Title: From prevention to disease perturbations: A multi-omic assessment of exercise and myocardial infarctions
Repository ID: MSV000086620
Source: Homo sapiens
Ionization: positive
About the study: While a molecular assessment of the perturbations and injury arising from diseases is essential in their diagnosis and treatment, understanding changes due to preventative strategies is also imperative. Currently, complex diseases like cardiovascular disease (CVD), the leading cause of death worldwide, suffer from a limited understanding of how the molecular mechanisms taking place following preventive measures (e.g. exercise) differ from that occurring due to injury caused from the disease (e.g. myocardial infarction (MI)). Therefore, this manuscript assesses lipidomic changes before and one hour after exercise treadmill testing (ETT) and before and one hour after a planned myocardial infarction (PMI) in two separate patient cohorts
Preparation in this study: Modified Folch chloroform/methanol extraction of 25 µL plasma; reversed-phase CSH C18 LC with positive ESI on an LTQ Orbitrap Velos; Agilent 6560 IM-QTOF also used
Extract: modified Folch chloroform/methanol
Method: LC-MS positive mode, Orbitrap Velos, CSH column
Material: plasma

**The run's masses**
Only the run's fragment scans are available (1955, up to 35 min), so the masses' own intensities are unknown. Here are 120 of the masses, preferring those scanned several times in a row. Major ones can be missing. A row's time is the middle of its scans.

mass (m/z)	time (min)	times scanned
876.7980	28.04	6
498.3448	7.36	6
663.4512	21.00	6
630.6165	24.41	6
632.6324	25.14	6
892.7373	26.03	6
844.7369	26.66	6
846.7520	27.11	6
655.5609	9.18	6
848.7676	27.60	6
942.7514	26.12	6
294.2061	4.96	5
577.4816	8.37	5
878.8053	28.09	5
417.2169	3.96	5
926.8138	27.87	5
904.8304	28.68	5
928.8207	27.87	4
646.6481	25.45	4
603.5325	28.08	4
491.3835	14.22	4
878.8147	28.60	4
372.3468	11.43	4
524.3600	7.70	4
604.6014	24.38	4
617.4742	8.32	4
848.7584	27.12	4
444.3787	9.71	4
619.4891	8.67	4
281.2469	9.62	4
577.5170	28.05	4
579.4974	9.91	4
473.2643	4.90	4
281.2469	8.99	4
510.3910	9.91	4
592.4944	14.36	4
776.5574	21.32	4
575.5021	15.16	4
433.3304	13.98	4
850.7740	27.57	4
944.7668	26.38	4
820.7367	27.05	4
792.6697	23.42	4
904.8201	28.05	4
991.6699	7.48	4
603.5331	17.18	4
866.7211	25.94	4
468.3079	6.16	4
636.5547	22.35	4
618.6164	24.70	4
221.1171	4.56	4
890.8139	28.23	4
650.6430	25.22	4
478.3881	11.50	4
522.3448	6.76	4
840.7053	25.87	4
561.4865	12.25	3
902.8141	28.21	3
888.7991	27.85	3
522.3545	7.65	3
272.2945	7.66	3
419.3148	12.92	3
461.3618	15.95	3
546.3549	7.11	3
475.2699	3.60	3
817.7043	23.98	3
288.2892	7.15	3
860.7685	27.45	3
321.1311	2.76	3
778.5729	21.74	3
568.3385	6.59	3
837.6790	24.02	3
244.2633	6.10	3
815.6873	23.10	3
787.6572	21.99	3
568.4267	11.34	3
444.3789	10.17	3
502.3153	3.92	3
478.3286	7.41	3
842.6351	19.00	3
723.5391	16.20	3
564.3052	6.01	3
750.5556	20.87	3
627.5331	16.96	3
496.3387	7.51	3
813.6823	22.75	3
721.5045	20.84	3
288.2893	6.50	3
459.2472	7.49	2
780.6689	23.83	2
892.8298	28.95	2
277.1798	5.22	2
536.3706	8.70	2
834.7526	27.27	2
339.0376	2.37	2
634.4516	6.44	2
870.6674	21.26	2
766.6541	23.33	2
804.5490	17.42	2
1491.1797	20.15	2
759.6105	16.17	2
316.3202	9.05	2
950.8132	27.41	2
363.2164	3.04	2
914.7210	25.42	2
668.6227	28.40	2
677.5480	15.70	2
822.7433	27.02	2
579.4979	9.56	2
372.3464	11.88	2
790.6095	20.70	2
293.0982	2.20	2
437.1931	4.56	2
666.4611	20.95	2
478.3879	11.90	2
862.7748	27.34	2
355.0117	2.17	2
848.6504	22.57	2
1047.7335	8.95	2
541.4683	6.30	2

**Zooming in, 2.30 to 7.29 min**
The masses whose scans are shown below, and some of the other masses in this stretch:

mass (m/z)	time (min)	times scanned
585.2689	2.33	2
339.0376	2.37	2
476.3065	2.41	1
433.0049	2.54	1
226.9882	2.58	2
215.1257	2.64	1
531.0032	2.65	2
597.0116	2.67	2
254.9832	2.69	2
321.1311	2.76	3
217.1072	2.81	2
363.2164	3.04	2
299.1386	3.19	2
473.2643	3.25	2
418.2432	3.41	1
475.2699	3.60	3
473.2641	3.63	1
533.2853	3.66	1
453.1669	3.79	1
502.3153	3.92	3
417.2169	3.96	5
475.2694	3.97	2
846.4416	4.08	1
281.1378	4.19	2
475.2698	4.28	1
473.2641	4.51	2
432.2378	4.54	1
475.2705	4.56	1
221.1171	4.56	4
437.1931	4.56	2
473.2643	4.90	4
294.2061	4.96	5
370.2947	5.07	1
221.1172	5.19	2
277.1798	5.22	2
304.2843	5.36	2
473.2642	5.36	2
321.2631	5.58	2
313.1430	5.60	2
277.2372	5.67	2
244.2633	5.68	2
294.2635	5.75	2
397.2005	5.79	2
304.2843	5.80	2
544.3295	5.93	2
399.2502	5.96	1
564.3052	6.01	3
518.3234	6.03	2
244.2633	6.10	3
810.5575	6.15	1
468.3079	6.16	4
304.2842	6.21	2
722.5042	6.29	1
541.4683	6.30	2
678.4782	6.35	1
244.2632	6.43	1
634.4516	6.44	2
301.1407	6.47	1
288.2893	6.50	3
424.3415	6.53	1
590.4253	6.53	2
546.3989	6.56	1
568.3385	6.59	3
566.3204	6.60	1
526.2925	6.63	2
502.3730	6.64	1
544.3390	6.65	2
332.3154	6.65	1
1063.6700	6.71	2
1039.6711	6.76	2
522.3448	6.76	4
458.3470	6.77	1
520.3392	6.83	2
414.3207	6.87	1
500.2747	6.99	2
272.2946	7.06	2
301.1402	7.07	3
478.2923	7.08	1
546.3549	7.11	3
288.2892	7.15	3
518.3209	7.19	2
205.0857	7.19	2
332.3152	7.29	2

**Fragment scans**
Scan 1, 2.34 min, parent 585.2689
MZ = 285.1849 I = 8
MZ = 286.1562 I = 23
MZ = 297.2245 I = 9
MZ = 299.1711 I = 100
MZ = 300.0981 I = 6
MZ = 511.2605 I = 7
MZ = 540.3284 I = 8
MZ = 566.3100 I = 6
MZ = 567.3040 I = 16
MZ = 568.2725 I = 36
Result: Best ion formula, uncertain: C33H37N4O6+. This scan alone may not settle the call. Estimated probability 0.77.
Peak assignments: 285.1849: C19H25O2+; 286.1562: C18H22O3+•; 299.1711: C13H23N4O4+; 300.0981: C15H14N3O4+; 511.2605: C32H35N2O4+ loss of CH2N2O2

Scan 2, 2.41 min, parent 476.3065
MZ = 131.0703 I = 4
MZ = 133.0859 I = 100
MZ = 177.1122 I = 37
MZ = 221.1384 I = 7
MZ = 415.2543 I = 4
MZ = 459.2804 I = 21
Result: [M+NH4]+ of C20H42O11, probably decaethylene glycol, OCCOCCOCCOCCOCCOCCOCCOCCOCCOCCO. Estimated probability 0.87. Likely class: Organooxygen compounds.
Peak assignments: 133.0859: C6H13O3+ from *CCOCCOCCO; 177.1122: C8H17O4+ from *CCOCCOCCOCCO; 221.1384: C10H21O5+ from *CCOCCOCCOCCOCCO; 415.2543: C18H39O10+ from *OCCOCCOCCOCCOCCOCCOCCOCCOCCO; 459.2804: C20H43O11+ loss of NH3
Candidates for C20H42O11 [M+NH4]+, with the chance of each: decaethylene glycol, OCCOCCOCCOCCOCCOCCOCCOCCOCCOCCO, p=87%; other, p=13%

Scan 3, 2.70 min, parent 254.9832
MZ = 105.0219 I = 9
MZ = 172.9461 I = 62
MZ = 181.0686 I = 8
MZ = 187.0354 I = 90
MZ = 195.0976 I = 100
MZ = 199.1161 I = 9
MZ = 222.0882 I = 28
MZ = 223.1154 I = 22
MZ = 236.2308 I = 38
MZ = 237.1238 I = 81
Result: Likely salt cluster ion: C5H7O6Na4+. This scan alone may not settle the call. Estimated probability 0.95.

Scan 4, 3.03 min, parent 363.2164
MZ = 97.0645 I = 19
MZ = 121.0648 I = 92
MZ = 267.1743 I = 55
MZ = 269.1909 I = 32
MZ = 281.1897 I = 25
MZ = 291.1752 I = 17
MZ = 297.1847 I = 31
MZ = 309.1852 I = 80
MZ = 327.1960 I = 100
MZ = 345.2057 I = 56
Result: C21H30O5, seen as [M+H]+. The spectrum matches Hydrocortisone, CC12CCC(=O)C=C1CCC1C2C(O)CC2(C)C1CCC2(O)C(=O)CO (MSI level 2).
Peak assignments: 97.0645: C6H9O+; 121.0648: C8H9O+; 267.1743: C19H23O+; 269.1909: C19H25O+ loss of C2H6O4; 281.1897: C20H25O+; 291.1752: C21H23O+; 297.1847: C20H25O2+; 309.1852: C21H25O2+ loss of 3 H2O; 327.1960: C21H27O3+ loss of 2 H2O; 345.2057: C21H29O4+ loss of H2O

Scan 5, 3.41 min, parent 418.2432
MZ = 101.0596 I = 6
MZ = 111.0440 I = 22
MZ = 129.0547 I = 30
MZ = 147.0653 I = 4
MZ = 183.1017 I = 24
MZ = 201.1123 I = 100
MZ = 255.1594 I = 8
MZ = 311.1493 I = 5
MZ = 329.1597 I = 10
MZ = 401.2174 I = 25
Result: [M+NH4]+ of C20H32O8. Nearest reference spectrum (AA-BD)2 cylic, O=C1CCCCC(=O)OCCCCOC(=O)CCCCC(=O)OCCCCO1; the fit is partial, so an isomer is as likely.
Peak assignments: 101.0596: C5H9O2+; 111.0440: C6H7O2+; 129.0547: C6H9O3+; 147.0653: C6H11O4+; 183.1017: C10H15O3+; 201.1123: C10H17O4+; 255.1594: C14H23O4+ loss of C6H13NO4; 401.2174: C20H33O8+ loss of NH3

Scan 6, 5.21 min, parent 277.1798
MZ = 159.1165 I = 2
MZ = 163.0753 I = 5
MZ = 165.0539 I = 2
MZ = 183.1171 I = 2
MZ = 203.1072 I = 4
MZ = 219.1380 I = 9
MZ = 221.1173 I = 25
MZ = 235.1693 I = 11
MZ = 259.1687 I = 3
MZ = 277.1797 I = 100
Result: Ion formula C17H25O3+; adduct and structure open. Estimated probability 0.98.
Peak assignments: 159.1165: C12H15+ loss of C5H10O3; 163.0753: C10H11O2+ loss of C7H14O; 165.0539: C9H9O3+ loss of C8H16; 183.1171: C14H15+; 203.1072: C13H15O2+ loss of C4H10O; 219.1380: C14H19O2+ loss of C3H6O; 221.1173: C13H17O3+ loss of C4H8; 235.1693: C15H23O2+ loss of C2H2O; 259.1687: C17H23O2+ loss of H2O; 277.1797: precursor

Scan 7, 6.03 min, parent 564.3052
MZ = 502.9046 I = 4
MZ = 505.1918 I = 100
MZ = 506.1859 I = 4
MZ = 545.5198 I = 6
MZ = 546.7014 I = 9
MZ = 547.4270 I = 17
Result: Ion formula C28H48NNaO7P+; adduct and structure open. This scan alone may not settle the call. Some main peaks are unassigned, so the spectrum may be mixed.

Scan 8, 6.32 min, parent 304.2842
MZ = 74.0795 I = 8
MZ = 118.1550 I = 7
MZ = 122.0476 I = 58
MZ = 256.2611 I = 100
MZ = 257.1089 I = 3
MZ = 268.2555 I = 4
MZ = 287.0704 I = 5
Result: Best ion formula, uncertain: C17H38NO3+. This scan alone may not settle the call.

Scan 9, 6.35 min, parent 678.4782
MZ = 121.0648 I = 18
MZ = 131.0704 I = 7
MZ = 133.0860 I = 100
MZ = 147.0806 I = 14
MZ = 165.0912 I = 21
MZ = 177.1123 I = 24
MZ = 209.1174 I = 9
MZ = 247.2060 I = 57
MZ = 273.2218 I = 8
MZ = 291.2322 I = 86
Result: [M+NH4]+ of C35H64O11; a weak lead is CCCCCCCCCc1ccc(OCCOCCOCCOCCOCCOCCOCCOCCOCCOCCO)cc1 or something close to it. Estimated probability 0.53.
Peak assignments: 121.0648: C8H9O+; 131.0704: C6H11O3+; 133.0860: C6H13O3+; 147.0806: C10H11O+; 165.0912: C10H13O2+; 177.1123: C8H17O4+; 209.1174: C12H17O3+; 247.2060: C17H27O+; 273.2218: C19H29O+; 291.2322: C19H31O2+
Candidates for C35H64O11 [M+NH4]+, with the chance of each: CCCCCCCCCc1ccc(OCCOCCOCCOCCOCCOCCOCCOCCOCCOCCO)cc1, p=34%; CC(C)CC(C)CC(C)c1ccc(OCCOCCOCCOCCOCCOCCOCCOCCOCCOCCO)cc1, p=6%; CCC(C)CCC(CC)c1ccc(OCCOCCOCCOCCOCCOCCOCCOCCOCCOCCO)cc1, p=6%; CCCCCCC(C)(C)c1ccc(OCCOCCOCCOCCOCCOCCOCCOCCOCCOCCO)cc1, p=4%; CC(C)CCCCCCc1ccc(OCCOCCOCCOCCOCCOCCOCCOCCOCCOCCO)cc1, p=3%; other, p=47%

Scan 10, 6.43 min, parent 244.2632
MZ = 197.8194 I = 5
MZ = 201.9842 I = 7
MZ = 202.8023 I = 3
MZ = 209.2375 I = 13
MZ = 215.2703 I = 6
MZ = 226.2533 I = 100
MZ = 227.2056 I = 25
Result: Ion formula C15H34NO+; adduct and structure open. Estimated probability 0.93.
Peak assignments: 226.2533: C15H32N+ loss of H2O

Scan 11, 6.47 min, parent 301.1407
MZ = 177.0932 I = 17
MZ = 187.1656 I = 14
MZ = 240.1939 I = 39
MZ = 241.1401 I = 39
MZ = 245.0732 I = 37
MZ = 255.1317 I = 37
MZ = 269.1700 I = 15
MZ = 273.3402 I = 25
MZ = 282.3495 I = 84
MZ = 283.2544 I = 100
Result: Best ion formula, uncertain: C16H22NaO4+. Some main peaks are unassigned, so the spectrum may be mixed.

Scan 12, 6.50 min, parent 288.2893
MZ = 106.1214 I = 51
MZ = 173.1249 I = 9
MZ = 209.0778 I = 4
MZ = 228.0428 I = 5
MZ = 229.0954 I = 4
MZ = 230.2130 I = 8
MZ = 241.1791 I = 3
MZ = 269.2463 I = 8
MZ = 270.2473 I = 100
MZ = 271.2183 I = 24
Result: Best ion formula, uncertain: C17H38NO2+. This scan alone may not settle the call. Some main peaks are unassigned, so the spectrum may be mixed.

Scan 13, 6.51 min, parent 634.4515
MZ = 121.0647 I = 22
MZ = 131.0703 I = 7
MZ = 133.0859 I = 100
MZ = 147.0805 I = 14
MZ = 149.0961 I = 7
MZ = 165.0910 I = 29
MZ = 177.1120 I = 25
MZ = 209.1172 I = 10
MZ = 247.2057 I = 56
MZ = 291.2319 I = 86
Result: Tentatively Nonoxynol-9, CCCCCCCCCc1ccc(OCCOCCOCCOCCOCCOCCOCCOCCOCCO)cc1 (C33H60O10, [M+NH4]+). Estimated probability 0.52.
Peak assignments: 121.0647: C8H9O+; 131.0703: C6H11O3+; 133.0859: C6H13O3+; 147.0805: C10H11O+; 149.0961: C10H13O+; 165.0910: C10H13O2+; 177.1120: C8H17O4+; 209.1172: C12H17O3+; 247.2057: C17H27O+; 291.2319: C19H31O2+
Candidates for C33H60O10 [M+NH4]+, with the chance of each: Nonoxynol-9, CCCCCCCCCc1ccc(OCCOCCOCCOCCOCCOCCOCCOCCOCCO)cc1, p=52%; CCC(C)CCC(CC)c1ccc(OCCOCCOCCOCCOCCOCCOCCOCCOCCO)cc1, p=7%; CCC(C)CC(C)(CC)c1ccc(OCCOCCOCCOCCOCCOCCOCCOCCOCCO)cc1, p=6%; CCCCCCC(C)(C)c1ccc(OCCOCCOCCOCCOCCOCCOCCOCCOCCO)cc1, p=5%; other, p=30%

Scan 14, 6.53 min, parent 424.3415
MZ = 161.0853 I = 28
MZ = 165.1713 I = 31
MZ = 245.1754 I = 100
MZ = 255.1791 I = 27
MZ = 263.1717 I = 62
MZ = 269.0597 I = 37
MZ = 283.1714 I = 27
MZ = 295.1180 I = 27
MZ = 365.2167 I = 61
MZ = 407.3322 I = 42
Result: Best ion formula, uncertain: C25H46NO4+. Some main peaks are unassigned, so the spectrum may be mixed.

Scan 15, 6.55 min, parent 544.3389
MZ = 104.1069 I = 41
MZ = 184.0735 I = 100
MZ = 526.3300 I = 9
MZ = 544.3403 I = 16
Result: [M+H]+ of LPC 20:4, C28H50NO7P (rule-based lipid annotation).
Peak assignments: 104.1069: C5H14NO+; 184.0735: C5H15NO4P+; 526.3300: C28H49NO6P+ loss of H2O; 544.3403: precursor

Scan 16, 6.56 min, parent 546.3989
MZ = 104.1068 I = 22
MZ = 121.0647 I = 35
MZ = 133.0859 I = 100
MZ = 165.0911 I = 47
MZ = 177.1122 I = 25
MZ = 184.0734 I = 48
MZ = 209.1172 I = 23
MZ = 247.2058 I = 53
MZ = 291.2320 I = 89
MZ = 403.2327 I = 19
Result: Formula candidates: C29H56NO8+ 0.84. Under C29H56NO8+: fragments: 403.2327 C20H35O8+, 291.2320 C19H31O2+, 247.2058 C17H27O+, 209.1172 C12H17O3+, 165.0911 C10H13O2+, 121.0647 C8H9O+.

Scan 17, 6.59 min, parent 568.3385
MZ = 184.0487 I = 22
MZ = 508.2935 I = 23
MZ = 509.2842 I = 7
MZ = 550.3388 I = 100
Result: Ion formula C30H51NO7P+; adduct and structure open. This scan alone may not settle the call. Some main peaks are unassigned, so the spectrum may be mixed.

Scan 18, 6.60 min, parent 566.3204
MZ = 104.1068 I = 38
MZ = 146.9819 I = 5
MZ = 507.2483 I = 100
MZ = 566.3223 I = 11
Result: Appears at about the same time as scan 15, and together they fit one molecule, C28H50NO7P, as [M+H]+ there and [M+Na]+ here. Probably LPC 20:4, C28H50NO7P, as [M+Na]+. Estimated probability 0.89.
Peak assignments: 104.1068: C5H14NO+; 146.9819: C2H5NaO4P+; 507.2483: C25H41NaO7P+ loss of C3H9N; 566.3223: precursor

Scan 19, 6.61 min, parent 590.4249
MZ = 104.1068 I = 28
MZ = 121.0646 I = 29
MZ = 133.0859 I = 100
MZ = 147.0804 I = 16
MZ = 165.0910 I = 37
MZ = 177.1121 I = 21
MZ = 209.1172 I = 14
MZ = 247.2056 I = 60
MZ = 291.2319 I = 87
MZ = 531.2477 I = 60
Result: Ion formula C31H60NO9+; adduct and structure open. Estimated probability 0.98.
Peak assignments: 121.0646: C8H9O+; 147.0804: C10H11O+; 165.0910: C10H13O2+; 209.1172: C12H17O3+; 247.2056: C17H27O+; 291.2319: C19H31O2+

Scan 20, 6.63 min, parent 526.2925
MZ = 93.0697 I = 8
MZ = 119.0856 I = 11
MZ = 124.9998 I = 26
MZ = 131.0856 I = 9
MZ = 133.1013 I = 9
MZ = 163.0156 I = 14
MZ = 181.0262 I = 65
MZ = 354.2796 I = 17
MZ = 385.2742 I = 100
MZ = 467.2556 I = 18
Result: Ion formula C27H45NO7P+; adduct and structure open. Estimated probability 1.00.
Peak assignments: 93.0697: C7H9+; 119.0856: C9H11+; 124.9998: C2H6O4P+; 131.0856: C10H11+; 133.1013: C10H13+; 163.0156: C5H8O4P+; 181.0262: C5H10O5P+; 354.2796: C24H36NO+ loss of C3H9O6P; 385.2742: C25H37O3+ loss of C2H8NO4P; 467.2556: C25H40O6P+ loss of C2H5NO

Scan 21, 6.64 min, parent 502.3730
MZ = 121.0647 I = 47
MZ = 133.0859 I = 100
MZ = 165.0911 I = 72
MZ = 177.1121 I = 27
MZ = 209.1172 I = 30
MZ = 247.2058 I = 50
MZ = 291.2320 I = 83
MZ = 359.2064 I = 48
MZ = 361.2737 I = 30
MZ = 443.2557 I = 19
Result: [M+NH4]+ of C27H48O7; a weak lead is CCCCCCCCCc1ccc(OCCOCCOCCOCCOCCOCCO)cc1 or something close to it. Estimated probability 0.51.
Peak assignments: 121.0647: C8H9O+; 165.0911: C10H13O2+; 209.1172: C12H17O3+; 247.2058: C17H27O+; 359.2064: C18H31O7+ loss of C9H21N
Candidates for C27H48O7 [M+NH4]+, with the chance of each: CCCCCCCCCc1ccc(OCCOCCOCCOCCOCCOCCO)cc1, p=37%; CCCCCCC(C)(C)c1ccc(OCCOCCOCCOCCOCCOCCO)cc1, p=29%; CCC(C)CCC(CC)c1ccc(OCCOCCOCCOCCOCCOCCO)cc1, p=4%; other, p=30%

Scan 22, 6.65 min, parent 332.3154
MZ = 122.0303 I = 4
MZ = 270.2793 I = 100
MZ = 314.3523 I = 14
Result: Ion formula C19H42NO3+; adduct and structure open. Estimated probability 0.97.
Peak assignments: 270.2793: C17H36NO+ loss of C2H6O2

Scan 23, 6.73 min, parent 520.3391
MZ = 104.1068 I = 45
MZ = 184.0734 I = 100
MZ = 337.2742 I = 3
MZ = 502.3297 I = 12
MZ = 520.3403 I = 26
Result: Lipid: LPC 18:2 (C26H50NO7P, [M+H]+).
Peak assignments: 104.1068: C5H14NO+; 184.0734: C5H15NO4P+; 502.3297: C26H49NO6P+ loss of H2O; 520.3403: precursor

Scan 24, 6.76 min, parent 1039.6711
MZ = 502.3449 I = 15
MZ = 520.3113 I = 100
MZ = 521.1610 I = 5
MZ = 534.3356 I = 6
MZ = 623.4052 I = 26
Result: Elutes with scan 23, and together they fit one molecule, C26H50NO7P, as [M+H]+ there and [2M+H]+ here. That would make the ion C52H101N2O14P2+.

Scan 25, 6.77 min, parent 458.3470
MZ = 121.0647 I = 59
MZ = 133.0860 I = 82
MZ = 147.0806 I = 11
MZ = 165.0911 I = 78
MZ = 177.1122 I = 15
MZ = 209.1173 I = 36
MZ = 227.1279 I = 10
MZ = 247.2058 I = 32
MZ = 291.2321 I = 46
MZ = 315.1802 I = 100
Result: Ion C25H48NO6+, likely [M+NH4]+ of C25H44O6; structure open. Estimated probability 1.00.
Peak assignments: 121.0647: C8H9O+; 147.0806: C10H11O+; 165.0911: C10H13O2+; 209.1173: C12H17O3+; 227.1279: C12H19O4+; 247.2058: C17H27O+; 315.1802: C16H27O6+ loss of C9H21N
Candidates for C25H44O6 [M+NH4]+, with the chance of each: CCCCCCC(C)(C)c1ccc(OCCOCCOCCOCCOCCO)cc1, p=43%; CCCCCCCCCc1ccc(OCCOCCOCCOCCOCCO)cc1, p=11%; CCCCCC(C)(CC)c1ccc(OCCOCCOCCOCCOCCO)cc1, p=4%; CCC(C)CCC(CC)c1ccc(OCCOCCOCCOCCOCCO)cc1, p=4%; other, p=38%

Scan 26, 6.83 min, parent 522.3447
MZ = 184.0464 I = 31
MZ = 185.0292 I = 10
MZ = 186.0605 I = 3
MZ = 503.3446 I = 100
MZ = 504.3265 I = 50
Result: Best ion formula, uncertain: C26H51NO7P+. What was isolated is the M+2 isotope of that ion.

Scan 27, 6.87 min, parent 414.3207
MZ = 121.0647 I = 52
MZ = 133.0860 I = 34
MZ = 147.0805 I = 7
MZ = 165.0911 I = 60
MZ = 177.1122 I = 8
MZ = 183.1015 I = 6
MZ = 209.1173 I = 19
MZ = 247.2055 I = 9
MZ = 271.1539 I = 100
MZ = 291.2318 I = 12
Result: Ion C23H44NO5+, likely [M+NH4]+ of C23H40O5; structure open. Estimated probability 0.97.
Peak assignments: 121.0647: C8H9O+; 147.0805: C10H11O+; 165.0911: C10H13O2+; 183.1015: C10H15O3+; 209.1173: C12H17O3+; 271.1539: C14H23O5+ loss of C9H21N

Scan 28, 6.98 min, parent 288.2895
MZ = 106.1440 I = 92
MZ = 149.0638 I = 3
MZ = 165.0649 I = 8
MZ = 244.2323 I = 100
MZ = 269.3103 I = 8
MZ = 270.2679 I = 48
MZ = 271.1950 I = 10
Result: Best ion formula, uncertain: C17H38NO2+. Some main peaks are unassigned, so the spectrum may be mixed.

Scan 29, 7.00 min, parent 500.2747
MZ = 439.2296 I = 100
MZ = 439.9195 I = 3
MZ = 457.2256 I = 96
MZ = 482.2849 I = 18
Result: Ion formula C23H44NNaO7P+; adduct and structure open. This scan alone may not settle the call. Some main peaks are unassigned, so the spectrum may be mixed.

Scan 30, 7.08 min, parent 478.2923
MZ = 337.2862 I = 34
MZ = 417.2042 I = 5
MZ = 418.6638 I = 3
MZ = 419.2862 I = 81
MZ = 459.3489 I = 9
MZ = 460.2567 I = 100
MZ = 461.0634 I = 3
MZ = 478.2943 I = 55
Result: Ion formula C23H45NO7P+; adduct and structure open. This scan alone may not settle the call. Estimated probability 0.93.
Peak assignments: 337.2862: C18H42O3P+ loss of C5H3NO4; 460.2567: C23H41O7P+•; 478.2943: precursor

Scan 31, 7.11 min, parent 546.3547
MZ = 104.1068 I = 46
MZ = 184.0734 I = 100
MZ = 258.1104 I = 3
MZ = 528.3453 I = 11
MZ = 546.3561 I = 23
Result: Lipid: LPC 20:3 (C28H52NO7P, [M+H]+).
Peak assignments: 104.1068: C5H14NO+; 184.0734: C5H15NO4P+; 528.3453: C28H51NO6P+ loss of H2O; 546.3561: precursor

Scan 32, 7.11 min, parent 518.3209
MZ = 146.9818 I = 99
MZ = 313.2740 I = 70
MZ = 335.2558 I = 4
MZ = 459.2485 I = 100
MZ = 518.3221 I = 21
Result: Tentatively the lipid LPC 16:0 (C24H50NO7P, [M+Na]+). Estimated probability 0.64.
Peak assignments: 146.9818: C2H5NaO4P+; 313.2740: C19H37O3+; 459.2485: C21H41NaO7P+ loss of C3H9N; 518.3221: precursor

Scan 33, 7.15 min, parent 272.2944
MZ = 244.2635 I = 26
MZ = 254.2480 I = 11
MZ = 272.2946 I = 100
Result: Ion formula C17H38NO+; adduct and structure open. Estimated probability 0.96.
Peak assignments: 244.2635: C15H34NO+ loss of C2H4; 272.2946: precursor

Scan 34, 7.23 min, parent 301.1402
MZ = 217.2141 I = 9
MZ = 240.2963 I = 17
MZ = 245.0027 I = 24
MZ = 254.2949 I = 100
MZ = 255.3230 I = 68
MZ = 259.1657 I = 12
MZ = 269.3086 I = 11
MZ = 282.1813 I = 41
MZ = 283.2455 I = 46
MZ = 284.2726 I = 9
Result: Best ion formula, uncertain: C16H22NaO4+. This scan alone may not settle the call. Some main peaks are unassigned, so the spectrum may be mixed.

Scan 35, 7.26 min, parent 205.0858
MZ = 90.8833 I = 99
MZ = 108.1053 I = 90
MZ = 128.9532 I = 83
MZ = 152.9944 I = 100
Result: Best ion formula, uncertain: C12H13O3+. This scan alone may not settle the call.

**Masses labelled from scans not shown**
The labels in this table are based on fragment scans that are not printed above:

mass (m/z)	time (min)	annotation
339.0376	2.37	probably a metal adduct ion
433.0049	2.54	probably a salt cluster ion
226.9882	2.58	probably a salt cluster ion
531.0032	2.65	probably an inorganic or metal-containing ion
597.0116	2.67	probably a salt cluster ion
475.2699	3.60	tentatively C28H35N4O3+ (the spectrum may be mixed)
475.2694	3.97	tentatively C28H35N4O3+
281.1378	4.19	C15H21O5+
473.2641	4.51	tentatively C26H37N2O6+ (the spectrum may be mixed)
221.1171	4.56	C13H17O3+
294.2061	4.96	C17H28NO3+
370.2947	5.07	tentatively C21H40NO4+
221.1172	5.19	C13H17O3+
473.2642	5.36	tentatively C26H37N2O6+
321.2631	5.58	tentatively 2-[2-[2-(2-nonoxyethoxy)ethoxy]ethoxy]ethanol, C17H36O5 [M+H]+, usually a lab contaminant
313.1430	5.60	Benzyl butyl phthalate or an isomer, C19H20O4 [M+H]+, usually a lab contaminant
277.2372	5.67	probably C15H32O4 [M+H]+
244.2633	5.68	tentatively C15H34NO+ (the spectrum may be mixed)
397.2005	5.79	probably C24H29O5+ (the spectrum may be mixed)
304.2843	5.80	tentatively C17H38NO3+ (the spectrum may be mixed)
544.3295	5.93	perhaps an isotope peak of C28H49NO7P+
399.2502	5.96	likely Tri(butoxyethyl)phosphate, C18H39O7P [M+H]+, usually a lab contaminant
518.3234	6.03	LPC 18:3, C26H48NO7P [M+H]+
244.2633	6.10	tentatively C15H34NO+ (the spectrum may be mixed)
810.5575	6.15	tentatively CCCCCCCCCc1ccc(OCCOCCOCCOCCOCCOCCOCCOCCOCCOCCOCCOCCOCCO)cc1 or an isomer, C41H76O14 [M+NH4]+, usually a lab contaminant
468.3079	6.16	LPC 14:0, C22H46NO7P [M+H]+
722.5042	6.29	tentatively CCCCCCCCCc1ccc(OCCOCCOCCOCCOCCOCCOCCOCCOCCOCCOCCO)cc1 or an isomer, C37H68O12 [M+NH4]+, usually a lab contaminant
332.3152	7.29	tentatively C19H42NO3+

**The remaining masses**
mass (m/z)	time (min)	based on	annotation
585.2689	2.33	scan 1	tentatively C33H37N4O6+
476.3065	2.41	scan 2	likely decaethylene glycol, C20H42O11 [M+NH4]+, usually a lab contaminant
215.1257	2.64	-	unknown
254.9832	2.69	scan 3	probably a salt cluster ion
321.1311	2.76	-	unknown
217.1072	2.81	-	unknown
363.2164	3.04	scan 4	putatively Hydrocortisone, C21H30O5 [M+H]+
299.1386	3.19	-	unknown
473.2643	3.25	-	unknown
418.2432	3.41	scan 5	tentatively (AA-BD)2 cylic or an isomer, C20H32O8 [M+NH4]+, usually a lab contaminant
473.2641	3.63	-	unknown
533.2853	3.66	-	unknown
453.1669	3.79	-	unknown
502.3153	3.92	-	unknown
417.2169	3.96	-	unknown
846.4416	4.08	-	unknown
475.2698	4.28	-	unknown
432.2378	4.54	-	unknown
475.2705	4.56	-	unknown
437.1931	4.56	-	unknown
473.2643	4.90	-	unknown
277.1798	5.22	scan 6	C17H25O3+
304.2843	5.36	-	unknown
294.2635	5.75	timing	probably [M+NH4]+ of the molecule that gives 277.2372 (C15H32O4)
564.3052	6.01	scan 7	probably C28H48NNaO7P+ (the spectrum may be mixed)
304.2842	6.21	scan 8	tentatively C17H38NO3+
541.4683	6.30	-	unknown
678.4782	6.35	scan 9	tentatively CCCCCCCCCc1ccc(OCCOCCOCCOCCOCCOCCOCCOCCOCCOCCO)cc1 or an isomer, C35H64O11 [M+NH4]+, usually a lab contaminant
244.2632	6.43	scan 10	C15H34NO+
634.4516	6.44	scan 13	tentatively Nonoxynol-9, C33H60O10 [M+NH4]+, usually a lab contaminant
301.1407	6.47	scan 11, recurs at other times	tentatively C16H22NaO4+ (the spectrum may be mixed) (perhaps background, or a peak's tail)
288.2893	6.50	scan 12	tentatively C17H38NO2+ (the spectrum may be mixed)
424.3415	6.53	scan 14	tentatively C25H46NO4+ (the spectrum may be mixed)
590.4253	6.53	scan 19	C31H60NO9+, in a PEG-type series, so probably a contaminant
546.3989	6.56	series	probably an ethoxylated polymer, in a series 44.026 Da apart in neutral mass
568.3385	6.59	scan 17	probably C30H51NO7P+ (the spectrum may be mixed)
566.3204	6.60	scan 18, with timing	probably [M+Na]+ of the molecule that gives 544.3390 (LPC 20:4)
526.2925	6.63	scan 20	C27H45NO7P+
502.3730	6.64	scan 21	tentatively CCCCCCCCCc1ccc(OCCOCCOCCOCCOCCOCCO)cc1 or an isomer, C27H48O7 [M+NH4]+, usually a lab contaminant
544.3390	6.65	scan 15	LPC 20:4, C28H50NO7P [M+H]+
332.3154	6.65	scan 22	C19H42NO3+
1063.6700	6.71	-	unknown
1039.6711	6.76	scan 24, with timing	probably [2M+H]+ of the molecule that gives 520.3392 (LPC 18:2)
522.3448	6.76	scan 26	perhaps an isotope peak of C26H51NO7P+
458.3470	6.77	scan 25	probably C25H44O6 [M+NH4]+, in a PEG-type series, so probably a contaminant
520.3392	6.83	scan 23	LPC 18:2, C26H50NO7P [M+H]+
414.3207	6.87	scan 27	probably C23H40O5 [M+NH4]+, in a PEG-type series, so probably a contaminant
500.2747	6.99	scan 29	probably C23H44NNaO7P+ (the spectrum may be mixed)
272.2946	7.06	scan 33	C17H38NO+
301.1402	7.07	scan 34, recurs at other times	tentatively C16H22NaO4+ (the spectrum may be mixed) (perhaps background, or a peak's tail)
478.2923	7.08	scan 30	probably C23H45NO7P+
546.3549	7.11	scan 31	LPC 20:3, C28H52NO7P [M+H]+
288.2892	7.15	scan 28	tentatively C17H38NO2+ (the spectrum may be mixed)
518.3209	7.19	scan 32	tentatively LPC 16:0, C24H50NO7P [M+Na]+
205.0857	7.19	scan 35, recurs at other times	tentatively C12H13O3+ (perhaps background, or a peak's tail)

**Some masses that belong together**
- At 5.67 min, 2 masses probably come from one molecule, C15H32O4: 277.2372 [M+H]+ and 294.2635 [M+NH4]+.
- At 6.65 min, 2 masses probably come from one molecule, LPC 20:4 (C28H50NO7P): 544.3390 [M+H]+ and 566.3204 [M+Na]+.
- At 6.83 min, 2 masses probably come from one molecule, LPC 18:2 (C26H50NO7P): 520.3392 [M+H]+ and 1039.6711 [2M+H]+.